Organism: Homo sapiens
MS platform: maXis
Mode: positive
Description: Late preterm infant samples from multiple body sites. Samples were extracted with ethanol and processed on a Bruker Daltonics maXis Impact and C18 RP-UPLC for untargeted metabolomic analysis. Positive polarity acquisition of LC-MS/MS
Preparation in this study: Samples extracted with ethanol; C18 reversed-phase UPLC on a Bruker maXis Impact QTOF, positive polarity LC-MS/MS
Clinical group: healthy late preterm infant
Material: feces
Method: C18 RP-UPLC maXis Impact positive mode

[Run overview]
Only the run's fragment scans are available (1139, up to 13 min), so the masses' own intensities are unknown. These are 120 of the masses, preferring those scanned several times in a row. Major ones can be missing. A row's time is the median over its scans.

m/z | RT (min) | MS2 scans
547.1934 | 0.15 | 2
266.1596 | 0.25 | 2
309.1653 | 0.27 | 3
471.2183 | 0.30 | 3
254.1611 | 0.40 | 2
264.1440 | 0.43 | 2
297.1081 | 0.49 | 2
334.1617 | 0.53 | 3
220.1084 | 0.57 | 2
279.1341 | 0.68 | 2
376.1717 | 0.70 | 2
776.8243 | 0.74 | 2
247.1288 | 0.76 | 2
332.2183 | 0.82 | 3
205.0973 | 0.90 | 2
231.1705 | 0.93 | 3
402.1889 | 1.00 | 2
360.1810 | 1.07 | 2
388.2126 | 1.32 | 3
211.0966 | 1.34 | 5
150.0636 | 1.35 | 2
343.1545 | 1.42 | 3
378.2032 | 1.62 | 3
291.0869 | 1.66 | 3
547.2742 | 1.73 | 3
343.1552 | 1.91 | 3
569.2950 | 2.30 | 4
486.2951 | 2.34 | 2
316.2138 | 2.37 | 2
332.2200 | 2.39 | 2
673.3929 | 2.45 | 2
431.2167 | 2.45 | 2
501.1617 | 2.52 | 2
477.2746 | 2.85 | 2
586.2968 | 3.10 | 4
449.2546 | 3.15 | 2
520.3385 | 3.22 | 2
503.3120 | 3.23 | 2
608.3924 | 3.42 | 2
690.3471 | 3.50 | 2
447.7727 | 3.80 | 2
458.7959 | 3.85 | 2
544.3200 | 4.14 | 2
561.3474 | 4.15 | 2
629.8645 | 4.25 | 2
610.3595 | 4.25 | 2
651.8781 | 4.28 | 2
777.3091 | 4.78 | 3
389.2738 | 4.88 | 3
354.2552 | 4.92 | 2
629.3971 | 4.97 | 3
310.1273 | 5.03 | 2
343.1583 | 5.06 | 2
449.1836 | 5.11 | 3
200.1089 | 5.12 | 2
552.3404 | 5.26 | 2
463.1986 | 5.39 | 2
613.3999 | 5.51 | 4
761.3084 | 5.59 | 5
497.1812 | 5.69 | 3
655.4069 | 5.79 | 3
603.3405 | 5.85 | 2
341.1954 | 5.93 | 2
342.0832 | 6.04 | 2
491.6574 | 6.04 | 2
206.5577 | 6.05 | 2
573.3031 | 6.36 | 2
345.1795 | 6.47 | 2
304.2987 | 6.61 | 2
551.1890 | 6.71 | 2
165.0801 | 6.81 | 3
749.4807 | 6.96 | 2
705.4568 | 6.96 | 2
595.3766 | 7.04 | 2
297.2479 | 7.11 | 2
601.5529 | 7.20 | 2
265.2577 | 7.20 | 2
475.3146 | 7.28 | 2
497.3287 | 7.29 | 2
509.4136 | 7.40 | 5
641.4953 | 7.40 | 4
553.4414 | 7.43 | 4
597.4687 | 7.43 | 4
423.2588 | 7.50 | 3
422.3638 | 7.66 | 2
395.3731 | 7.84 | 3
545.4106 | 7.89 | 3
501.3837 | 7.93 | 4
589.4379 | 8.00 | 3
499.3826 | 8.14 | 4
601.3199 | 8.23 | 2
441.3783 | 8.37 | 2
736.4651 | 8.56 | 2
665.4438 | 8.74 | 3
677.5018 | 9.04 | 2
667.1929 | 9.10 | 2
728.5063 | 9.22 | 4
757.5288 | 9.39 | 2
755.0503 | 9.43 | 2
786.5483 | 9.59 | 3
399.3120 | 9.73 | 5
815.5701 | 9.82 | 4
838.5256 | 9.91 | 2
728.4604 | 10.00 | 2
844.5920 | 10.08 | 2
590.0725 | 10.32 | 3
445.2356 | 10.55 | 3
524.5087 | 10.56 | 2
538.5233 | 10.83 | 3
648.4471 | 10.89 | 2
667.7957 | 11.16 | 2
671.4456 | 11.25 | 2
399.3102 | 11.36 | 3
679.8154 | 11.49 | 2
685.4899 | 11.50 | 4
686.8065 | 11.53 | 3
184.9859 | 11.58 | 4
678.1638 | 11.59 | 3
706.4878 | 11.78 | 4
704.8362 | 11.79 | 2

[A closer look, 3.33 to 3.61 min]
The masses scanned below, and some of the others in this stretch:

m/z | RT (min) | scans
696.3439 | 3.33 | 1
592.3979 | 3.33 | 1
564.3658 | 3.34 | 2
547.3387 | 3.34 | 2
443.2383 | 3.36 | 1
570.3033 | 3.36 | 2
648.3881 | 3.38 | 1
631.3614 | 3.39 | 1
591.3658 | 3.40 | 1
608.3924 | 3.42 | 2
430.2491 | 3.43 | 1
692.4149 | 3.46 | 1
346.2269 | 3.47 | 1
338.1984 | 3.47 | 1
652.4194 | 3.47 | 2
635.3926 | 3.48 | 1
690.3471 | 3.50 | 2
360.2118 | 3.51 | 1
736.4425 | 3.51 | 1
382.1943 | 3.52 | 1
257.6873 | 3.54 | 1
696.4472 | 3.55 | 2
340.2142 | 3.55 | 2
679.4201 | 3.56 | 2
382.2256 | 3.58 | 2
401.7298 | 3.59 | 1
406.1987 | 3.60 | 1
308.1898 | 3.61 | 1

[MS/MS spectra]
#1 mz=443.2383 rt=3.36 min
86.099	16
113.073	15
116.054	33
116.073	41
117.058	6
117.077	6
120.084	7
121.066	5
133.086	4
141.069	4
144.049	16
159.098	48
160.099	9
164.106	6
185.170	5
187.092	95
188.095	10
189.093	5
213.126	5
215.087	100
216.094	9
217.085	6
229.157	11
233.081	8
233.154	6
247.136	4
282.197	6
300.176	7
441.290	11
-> Small ions: 116.073 C5H10NO2+, 113.073 C5H9N2O+. Formula: undetermined. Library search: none.

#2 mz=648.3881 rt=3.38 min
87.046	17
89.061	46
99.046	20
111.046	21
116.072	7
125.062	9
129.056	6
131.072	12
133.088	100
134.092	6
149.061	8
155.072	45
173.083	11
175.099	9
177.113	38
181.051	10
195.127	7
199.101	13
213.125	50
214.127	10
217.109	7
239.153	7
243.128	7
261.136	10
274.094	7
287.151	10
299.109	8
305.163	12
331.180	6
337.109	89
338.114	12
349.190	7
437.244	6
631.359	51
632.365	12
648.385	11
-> Likely formula C28H54O15 ([M+NH4]+, ion C28H58NO15+).
Possible structures for C28H54O15 [M+NH4]+ (probability): O=C(O)CCCCC(=O)OCCOCCOCCOCCOCCOCCOCCOCCOCCOCCOCCO: 4%; OCCOCCOCCOCCOCCOCCOC1COC2C(OCCOCCOCCOCCOCCO)COC12 (in silico): 3%; O=C(CCCCC(=O)OCCOCCOCCOCCOCCOCCO)OCCOCCOCCOCCOCCO (in silico): 3%; not listed: 90%
Annotated peaks: 648.385 = C28H58NO15+ precursor; 631.359 = C28H55O15+ loss of NH3; 349.190 = C16H29O8+; 337.109 = C20H17O5+; 305.163 = C14H25O7+; 299.109 = C21H15O2+; 287.151 = C14H23O6+; 274.094 = C11H16NO7+; 261.136 = C12H21O6+; 217.109 = C10H17O5+; 181.051 = C9H9O4+; 177.113 = C8H17O4+; 175.099 = C8H15O4+; 173.083 = C8H13O4+; 155.072 = C8H11O3+; 149.061 = C9H9O2+; 133.088 = C6H13O3+; 131.072 = C6H11O3+; 129.056 = C6H9O3+; 125.062 = C7H9O2+; 111.046 = C6H7O2+; 99.046 = C5H7O2+; 89.061 = C4H9O2+; 87.046 = C4H7O2+

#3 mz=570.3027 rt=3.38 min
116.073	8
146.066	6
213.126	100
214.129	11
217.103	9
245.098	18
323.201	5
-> Ion formula probably C26H44N5O7S+. A better scan would help confirm this.
Annotated peaks: 146.066 = C6H12NOS+; 116.073 = C5H10NO2+

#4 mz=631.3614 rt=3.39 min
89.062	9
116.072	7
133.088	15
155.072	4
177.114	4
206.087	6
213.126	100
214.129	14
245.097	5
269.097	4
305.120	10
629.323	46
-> Appears at about the same time as scan 2, and together they fit one molecule, C28H54O15, as [M+NH4]+ there and [M+H]+ here. The ion is then C28H55O15+.

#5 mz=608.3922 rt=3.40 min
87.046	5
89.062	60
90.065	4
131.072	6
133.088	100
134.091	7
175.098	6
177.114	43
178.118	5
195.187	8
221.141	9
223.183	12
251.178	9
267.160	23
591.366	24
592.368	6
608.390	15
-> [M+NH4]+ of C26H54O14; best candidate, uncertain: HO-PEG13-OH, OCCOCCOCCOCCOCCOCCOCCOCCOCCOCCOCCOCCOCCO. Class: Organooxygen compounds. A better scan would help confirm this.
Possible structures for C26H54O14 [M+NH4]+ (probability): HO-PEG13-OH, OCCOCCOCCOCCOCCOCCOCCOCCOCCOCCOCCOCCOCCO: 62%; not listed: 38%
Annotated peaks: 608.390 = C26H58NO14+ precursor; 591.366 = C26H55O14+ loss of NH3; 267.160 = C15H23O4+; 251.178 = C19H23+; 221.141 = C10H21O5+; 177.114 = C8H17O4+; 175.098 = C8H15O4+; 133.088 = C6H13O3+; 131.072 = C6H11O3+; 89.062 = C4H9O2+; 87.046 = C4H7O2+

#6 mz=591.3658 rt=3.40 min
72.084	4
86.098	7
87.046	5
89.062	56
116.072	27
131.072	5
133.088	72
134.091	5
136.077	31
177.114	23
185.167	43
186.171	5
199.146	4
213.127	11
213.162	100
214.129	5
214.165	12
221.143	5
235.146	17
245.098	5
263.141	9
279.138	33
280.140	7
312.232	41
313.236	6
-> Elutes with scan 5, and together they fit one molecule, C26H54O14, as [M+NH4]+ there and [M+H]+ here. [M+H]+ of C26H54O14, probably HO-PEG13-OH, OCCOCCOCCOCCOCCOCCOCCOCCOCCOCCOCCOCCOCCO.
Possible structures for C26H54O14 [M+H]+ (probability): HO-PEG13-OH, OCCOCCOCCOCCOCCOCCOCCOCCOCCOCCOCCOCCOCCO: 85%; not listed: 15%
Annotated peaks: 279.138 = C19H19O2+; 263.141 = C19H19O+; 245.098 = C18H13O+; 213.162 = C16H21+; 213.127 = C15H17O+; 177.114 = C8H17O4+ from *CCOCCOCCOCCO; 133.088 = C6H13O3+ from *CCOCCOCCO; 131.072 = C6H11O3+; 89.062 = C4H9O2+ from *CCOCCO; 87.046 = C4H7O2+

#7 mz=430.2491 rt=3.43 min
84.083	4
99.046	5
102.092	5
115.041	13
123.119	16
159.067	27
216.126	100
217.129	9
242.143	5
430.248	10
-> [M+H]+ of C21H35NO8, probably COC(=O)CCC(=O)OCCN1C(C)(C)CC(OC(=O)CCC(=O)OC)CC1(C)C. Class: Carboxylic acids and derivatives.
Possible structures for C21H35NO8 [M+H]+ (probability): COC(=O)CCC(=O)OCCN1C(C)(C)CC(OC(=O)CCC(=O)OC)CC1(C)C: 78%; not listed: 22%
Annotated peaks: 430.248 = C21H36NO8+ precursor; 242.143 = C12H20NO4+ loss of C9H16O4; 216.126 = C10H18NO4+; 159.067 = C7H11O4+ from *CCOC(=O)CCC(=O)OC; 123.119 = C9H15+; 115.041 = C5H7O3+ from *C(=O)CCC(=O)OC; 102.092 = C5H12NO+; 99.046 = C5H7O2+; 84.083 = C5H10N+ tetrahydropyridinium (piperidine type)

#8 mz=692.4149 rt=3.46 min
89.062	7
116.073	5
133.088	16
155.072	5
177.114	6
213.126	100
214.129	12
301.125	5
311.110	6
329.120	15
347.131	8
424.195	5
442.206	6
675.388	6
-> Ion formula probably C30H62NO16+. A better scan would help confirm this.

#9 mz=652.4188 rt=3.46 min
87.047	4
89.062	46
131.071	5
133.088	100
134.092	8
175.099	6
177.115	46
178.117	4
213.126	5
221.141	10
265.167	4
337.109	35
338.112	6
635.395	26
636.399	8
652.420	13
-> [M+NH4]+ of C28H58O15, probably HO-PEG14-OH, OCCOCCOCCOCCOCCOCCOCCOCCOCCOCCOCCOCCOCCOCCO. Class: Organooxygen compounds.
Possible structures for C28H58O15 [M+NH4]+ (probability): HO-PEG14-OH, OCCOCCOCCOCCOCCOCCOCCOCCOCCOCCOCCOCCOCCOCCO: 85%; not listed: 15%
Annotated peaks: 652.420 = C28H62NO15+ precursor; 635.395 = C28H59O15+ loss of NH3; 265.167 = C12H25O6+ from *CCOCCOCCOCCOCCOCCO; 221.141 = C10H21O5+ from *CCOCCOCCOCCOCCO; 213.126 = C15H17O+; 177.115 = C8H17O4+ from *CCOCCOCCOCCO; 175.099 = C8H15O4+; 133.088 = C6H13O3+ from *CCOCCOCCO; 131.071 = C6H11O3+; 89.062 = C4H9O2+ from *CCOCCO

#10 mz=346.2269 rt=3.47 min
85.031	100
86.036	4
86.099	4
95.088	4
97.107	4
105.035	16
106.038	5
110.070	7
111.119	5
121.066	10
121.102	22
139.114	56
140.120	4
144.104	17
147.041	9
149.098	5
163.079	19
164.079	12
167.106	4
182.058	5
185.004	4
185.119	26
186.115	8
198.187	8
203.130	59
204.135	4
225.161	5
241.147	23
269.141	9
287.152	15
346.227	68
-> Composition C17H32NO6+; not identified further.

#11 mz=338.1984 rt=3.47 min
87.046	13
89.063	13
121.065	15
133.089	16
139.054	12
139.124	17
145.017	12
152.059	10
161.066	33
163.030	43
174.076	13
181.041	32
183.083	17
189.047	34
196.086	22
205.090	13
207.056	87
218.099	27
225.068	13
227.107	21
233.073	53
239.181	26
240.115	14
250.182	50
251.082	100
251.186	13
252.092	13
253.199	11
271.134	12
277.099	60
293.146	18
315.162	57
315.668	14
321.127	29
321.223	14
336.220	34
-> Small ions: 139.124 C8H15N2+, 87.046 C4H7O2+. Formula: undetermined. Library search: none.

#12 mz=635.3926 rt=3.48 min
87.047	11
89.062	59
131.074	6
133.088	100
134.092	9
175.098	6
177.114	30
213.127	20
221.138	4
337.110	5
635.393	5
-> Comes out with scan 9, and together they fit one molecule, C28H58O15, as [M+NH4]+ there and [M+H]+ here. [M+H]+ of C28H58O15, probably HO-PEG14-OH, OCCOCCOCCOCCOCCOCCOCCOCCOCCOCCOCCOCCOCCOCCO. Class: Organooxygen compounds.
Possible structures for C28H58O15 [M+H]+ (probability): HO-PEG14-OH, OCCOCCOCCOCCOCCOCCOCCOCCOCCOCCOCCOCCOCCOCCO: 78%; not listed: 22%
Annotated peaks: 635.393 = C28H59O15+ precursor; 221.138 = C10H21O5+ from *CCOCCOCCOCCOCCO; 213.127 = C15H17O+; 177.114 = C8H17O4+ from *CCOCCOCCOCCO; 175.098 = C8H15O4+; 133.088 = C6H13O3+ from *CCOCCOCCO; 89.062 = C4H9O2+ from *CCOCCO

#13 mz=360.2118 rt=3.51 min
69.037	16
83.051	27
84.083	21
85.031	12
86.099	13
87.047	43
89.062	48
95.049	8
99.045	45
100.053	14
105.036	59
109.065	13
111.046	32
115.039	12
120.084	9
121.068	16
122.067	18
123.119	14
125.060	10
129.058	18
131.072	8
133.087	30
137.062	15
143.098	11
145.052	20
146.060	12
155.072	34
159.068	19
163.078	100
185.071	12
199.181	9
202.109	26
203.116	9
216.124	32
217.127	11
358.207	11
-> Small ions: 123.119 C9H15+, 89.062 C4H9O2+, 84.083 C5H10N+. Commonly read as 89.062 (polyethylene glycol unit), 84.083 (lysine or pipecolate immonium), though other structures fit. Formula: undetermined. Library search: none.

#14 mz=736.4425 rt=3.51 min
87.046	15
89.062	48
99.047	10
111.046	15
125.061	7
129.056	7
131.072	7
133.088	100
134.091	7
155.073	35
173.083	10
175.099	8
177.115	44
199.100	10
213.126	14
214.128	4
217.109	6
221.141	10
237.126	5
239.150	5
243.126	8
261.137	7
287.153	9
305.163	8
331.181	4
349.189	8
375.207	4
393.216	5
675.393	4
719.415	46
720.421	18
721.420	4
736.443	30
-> Mass differences fit NH3 to 719.415. Small ions: 89.062 C4H9O2+, 87.046 C4H7O2+. Commonly read as 89.062 (polyethylene glycol unit), though other structures fit. Ranked ion formulas (unconfirmed): C36H67NO12P+, score 0.41. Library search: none.

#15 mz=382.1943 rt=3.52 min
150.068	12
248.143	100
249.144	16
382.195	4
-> Ranked ion formulas (unconfirmed): C24H29ClNO+, score 0.58. Top candidate: [M+H]+ of C24H28ClNO. Under C24H29ClNO+: assigned product ions: 248.143 C18H18N+, 150.068 C6H13ClNO+. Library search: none.

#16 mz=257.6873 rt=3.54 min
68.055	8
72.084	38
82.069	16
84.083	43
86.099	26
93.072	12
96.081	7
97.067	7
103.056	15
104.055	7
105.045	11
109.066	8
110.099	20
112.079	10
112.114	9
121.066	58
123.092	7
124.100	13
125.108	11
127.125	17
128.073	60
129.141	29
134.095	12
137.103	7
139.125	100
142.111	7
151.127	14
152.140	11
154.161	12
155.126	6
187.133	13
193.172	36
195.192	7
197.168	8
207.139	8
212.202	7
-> Formula: undetermined. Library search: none.

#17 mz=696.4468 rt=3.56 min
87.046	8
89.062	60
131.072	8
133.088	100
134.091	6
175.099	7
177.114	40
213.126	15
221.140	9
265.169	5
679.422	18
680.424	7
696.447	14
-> [M+NH4]+ of C30H62O16; best candidate, uncertain: HO-PEG15-OH, OCCOCCOCCOCCOCCOCCOCCOCCOCCOCCOCCOCCOCCOCCOCCO. A better scan would help confirm this.
Possible structures for C30H62O16 [M+NH4]+ (probability): HO-PEG15-OH, OCCOCCOCCOCCOCCOCCOCCOCCOCCOCCOCCOCCOCCOCCOCCO: 68%; not listed: 32%
Annotated peaks: 696.447 = C30H66NO16+ precursor; 679.422 = C30H63O16+ loss of NH3; 221.140 = C10H21O5+; 213.126 = C15H17O+; 177.114 = C8H17O4+; 175.099 = C8H15O4+; 133.088 = C6H13O3+; 131.072 = C6H11O3+; 89.062 = C4H9O2+; 87.046 = C4H7O2+

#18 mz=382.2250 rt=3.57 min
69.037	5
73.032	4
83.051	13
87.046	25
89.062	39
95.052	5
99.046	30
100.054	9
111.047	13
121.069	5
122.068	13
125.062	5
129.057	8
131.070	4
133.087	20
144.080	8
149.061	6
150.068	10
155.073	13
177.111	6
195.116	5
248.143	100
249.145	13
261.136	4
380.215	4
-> Small ions: 87.046 C4H7O2+, 83.051 C5H7O+. Formula: undetermined. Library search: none.

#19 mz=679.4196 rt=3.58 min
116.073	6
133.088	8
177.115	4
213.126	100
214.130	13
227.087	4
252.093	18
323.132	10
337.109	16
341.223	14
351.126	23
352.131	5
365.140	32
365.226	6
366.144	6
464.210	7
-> Elutes with scan 17, and together they fit one molecule, C30H62O16, as [M+NH4]+ there and [M+H]+ here. Tentatively HO-PEG15-OH, OCCOCCOCCOCCOCCOCCOCCOCCOCCOCCOCCOCCOCCOCCOCCO or a related isomer (C30H62O16, [M+H]+). A better scan would help confirm this.
Possible structures for C30H62O16 [M+H]+ (probability): HO-PEG15-OH, OCCOCCOCCOCCOCCOCCOCCOCCOCCOCCOCCOCCOCCOCCOCCO: 38%; not listed: 62%
Annotated peaks: 365.226 = C28H29+; 227.087 = C18H11+; 213.126 = C15H17O+; 177.115 = C8H17O4+; 133.088 = C6H13O3+

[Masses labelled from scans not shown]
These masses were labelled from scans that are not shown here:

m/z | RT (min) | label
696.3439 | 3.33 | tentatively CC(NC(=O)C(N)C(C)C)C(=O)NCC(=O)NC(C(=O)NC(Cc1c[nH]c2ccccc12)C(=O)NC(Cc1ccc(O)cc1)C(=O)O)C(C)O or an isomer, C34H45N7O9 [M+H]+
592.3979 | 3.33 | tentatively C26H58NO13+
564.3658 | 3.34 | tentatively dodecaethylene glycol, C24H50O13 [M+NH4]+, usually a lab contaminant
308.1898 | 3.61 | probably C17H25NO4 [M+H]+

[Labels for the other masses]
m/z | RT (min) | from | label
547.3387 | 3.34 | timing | probably [M+H]+ of the molecule that gives 564.3658 (tentatively dodecaethylene glycol), usually a lab contaminant
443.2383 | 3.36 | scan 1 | no label
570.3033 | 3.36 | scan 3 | tentatively C26H44N5O7S+
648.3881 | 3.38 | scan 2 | probably C28H54O15 [M+NH4]+, in a PEG-type series, so probably a contaminant
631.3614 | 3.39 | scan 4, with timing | probably [M+H]+ of the molecule that gives 648.3881 (C28H54O15), in a PEG-type series, so probably a contaminant
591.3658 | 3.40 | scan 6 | likely HO-PEG13-OH, C26H54O14 [M+H]+, usually a lab contaminant
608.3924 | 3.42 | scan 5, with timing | probably [M+NH4]+ of the molecule that gives 591.3658 (likely HO-PEG13-OH), usually a lab contaminant
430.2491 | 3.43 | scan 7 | likely COC(=O)CCC(=O)OCCN1C(C)(C)CC(OC(=O)CCC(=O)OC)CC1(C)C, C21H35NO8 [M+H]+, usually a lab contaminant
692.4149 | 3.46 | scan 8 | tentatively C30H62NO16+, in a PEG-type series, so probably a contaminant
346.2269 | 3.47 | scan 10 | probably C17H32NO6+
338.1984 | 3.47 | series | likely an ethoxylated polymer, in a series with steps of C2H4O
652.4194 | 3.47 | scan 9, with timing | probably [M+NH4]+ of the molecule that gives 635.3926 (likely HO-PEG14-OH), usually a lab contaminant
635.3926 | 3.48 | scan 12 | likely HO-PEG14-OH, C28H58O15 [M+H]+, usually a lab contaminant
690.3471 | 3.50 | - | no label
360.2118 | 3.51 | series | likely an ethoxylated polymer, in a series with steps of C2H4O
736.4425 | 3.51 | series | likely an ethoxylated polymer, in a series with steps of C2H4O
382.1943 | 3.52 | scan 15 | no label
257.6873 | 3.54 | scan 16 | no label
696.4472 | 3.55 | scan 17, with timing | probably [M+NH4]+ of the molecule that gives 679.4201 (tentatively HO-PEG15-OH or an isomer), usually a lab contaminant
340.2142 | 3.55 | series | likely an ethoxylated polymer, in a series with steps of C2H4O
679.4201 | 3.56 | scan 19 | tentatively HO-PEG15-OH or an isomer, C30H62O16 [M+H]+, usually a lab contaminant
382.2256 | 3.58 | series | likely an ethoxylated polymer, in a series with steps of C2H4O
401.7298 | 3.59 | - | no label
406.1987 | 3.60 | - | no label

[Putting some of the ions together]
- At 3.34 min, 2 masses probably come from one molecule, tentatively dodecaethylene glycol (C24H50O13), usually a lab contaminant: 564.3658 [M+NH4]+ and 547.3387 [M+H]+.
- At 3.38 min, 2 masses probably come from one molecule, C28H54O15, in a PEG-type series, so probably a contaminant: 648.3881 [M+NH4]+ and 631.3614 [M+H]+.
- At 3.40 min, 2 masses probably come from one molecule, likely HO-PEG13-OH (C26H54O14), usually a lab contaminant: 591.3658 [M+H]+ and 608.3924 [M+NH4]+.
- At 3.48 min, 2 masses probably come from one molecule, likely HO-PEG14-OH (C28H58O15), usually a lab contaminant: 635.3926 [M+H]+ and 652.4194 [M+NH4]+.
- At 3.56 min, 2 masses probably come from one molecule, tentatively HO-PEG15-OH or an isomer (C30H62O16), usually a lab contaminant: 679.4201 [M+H]+ and 696.4472 [M+NH4]+.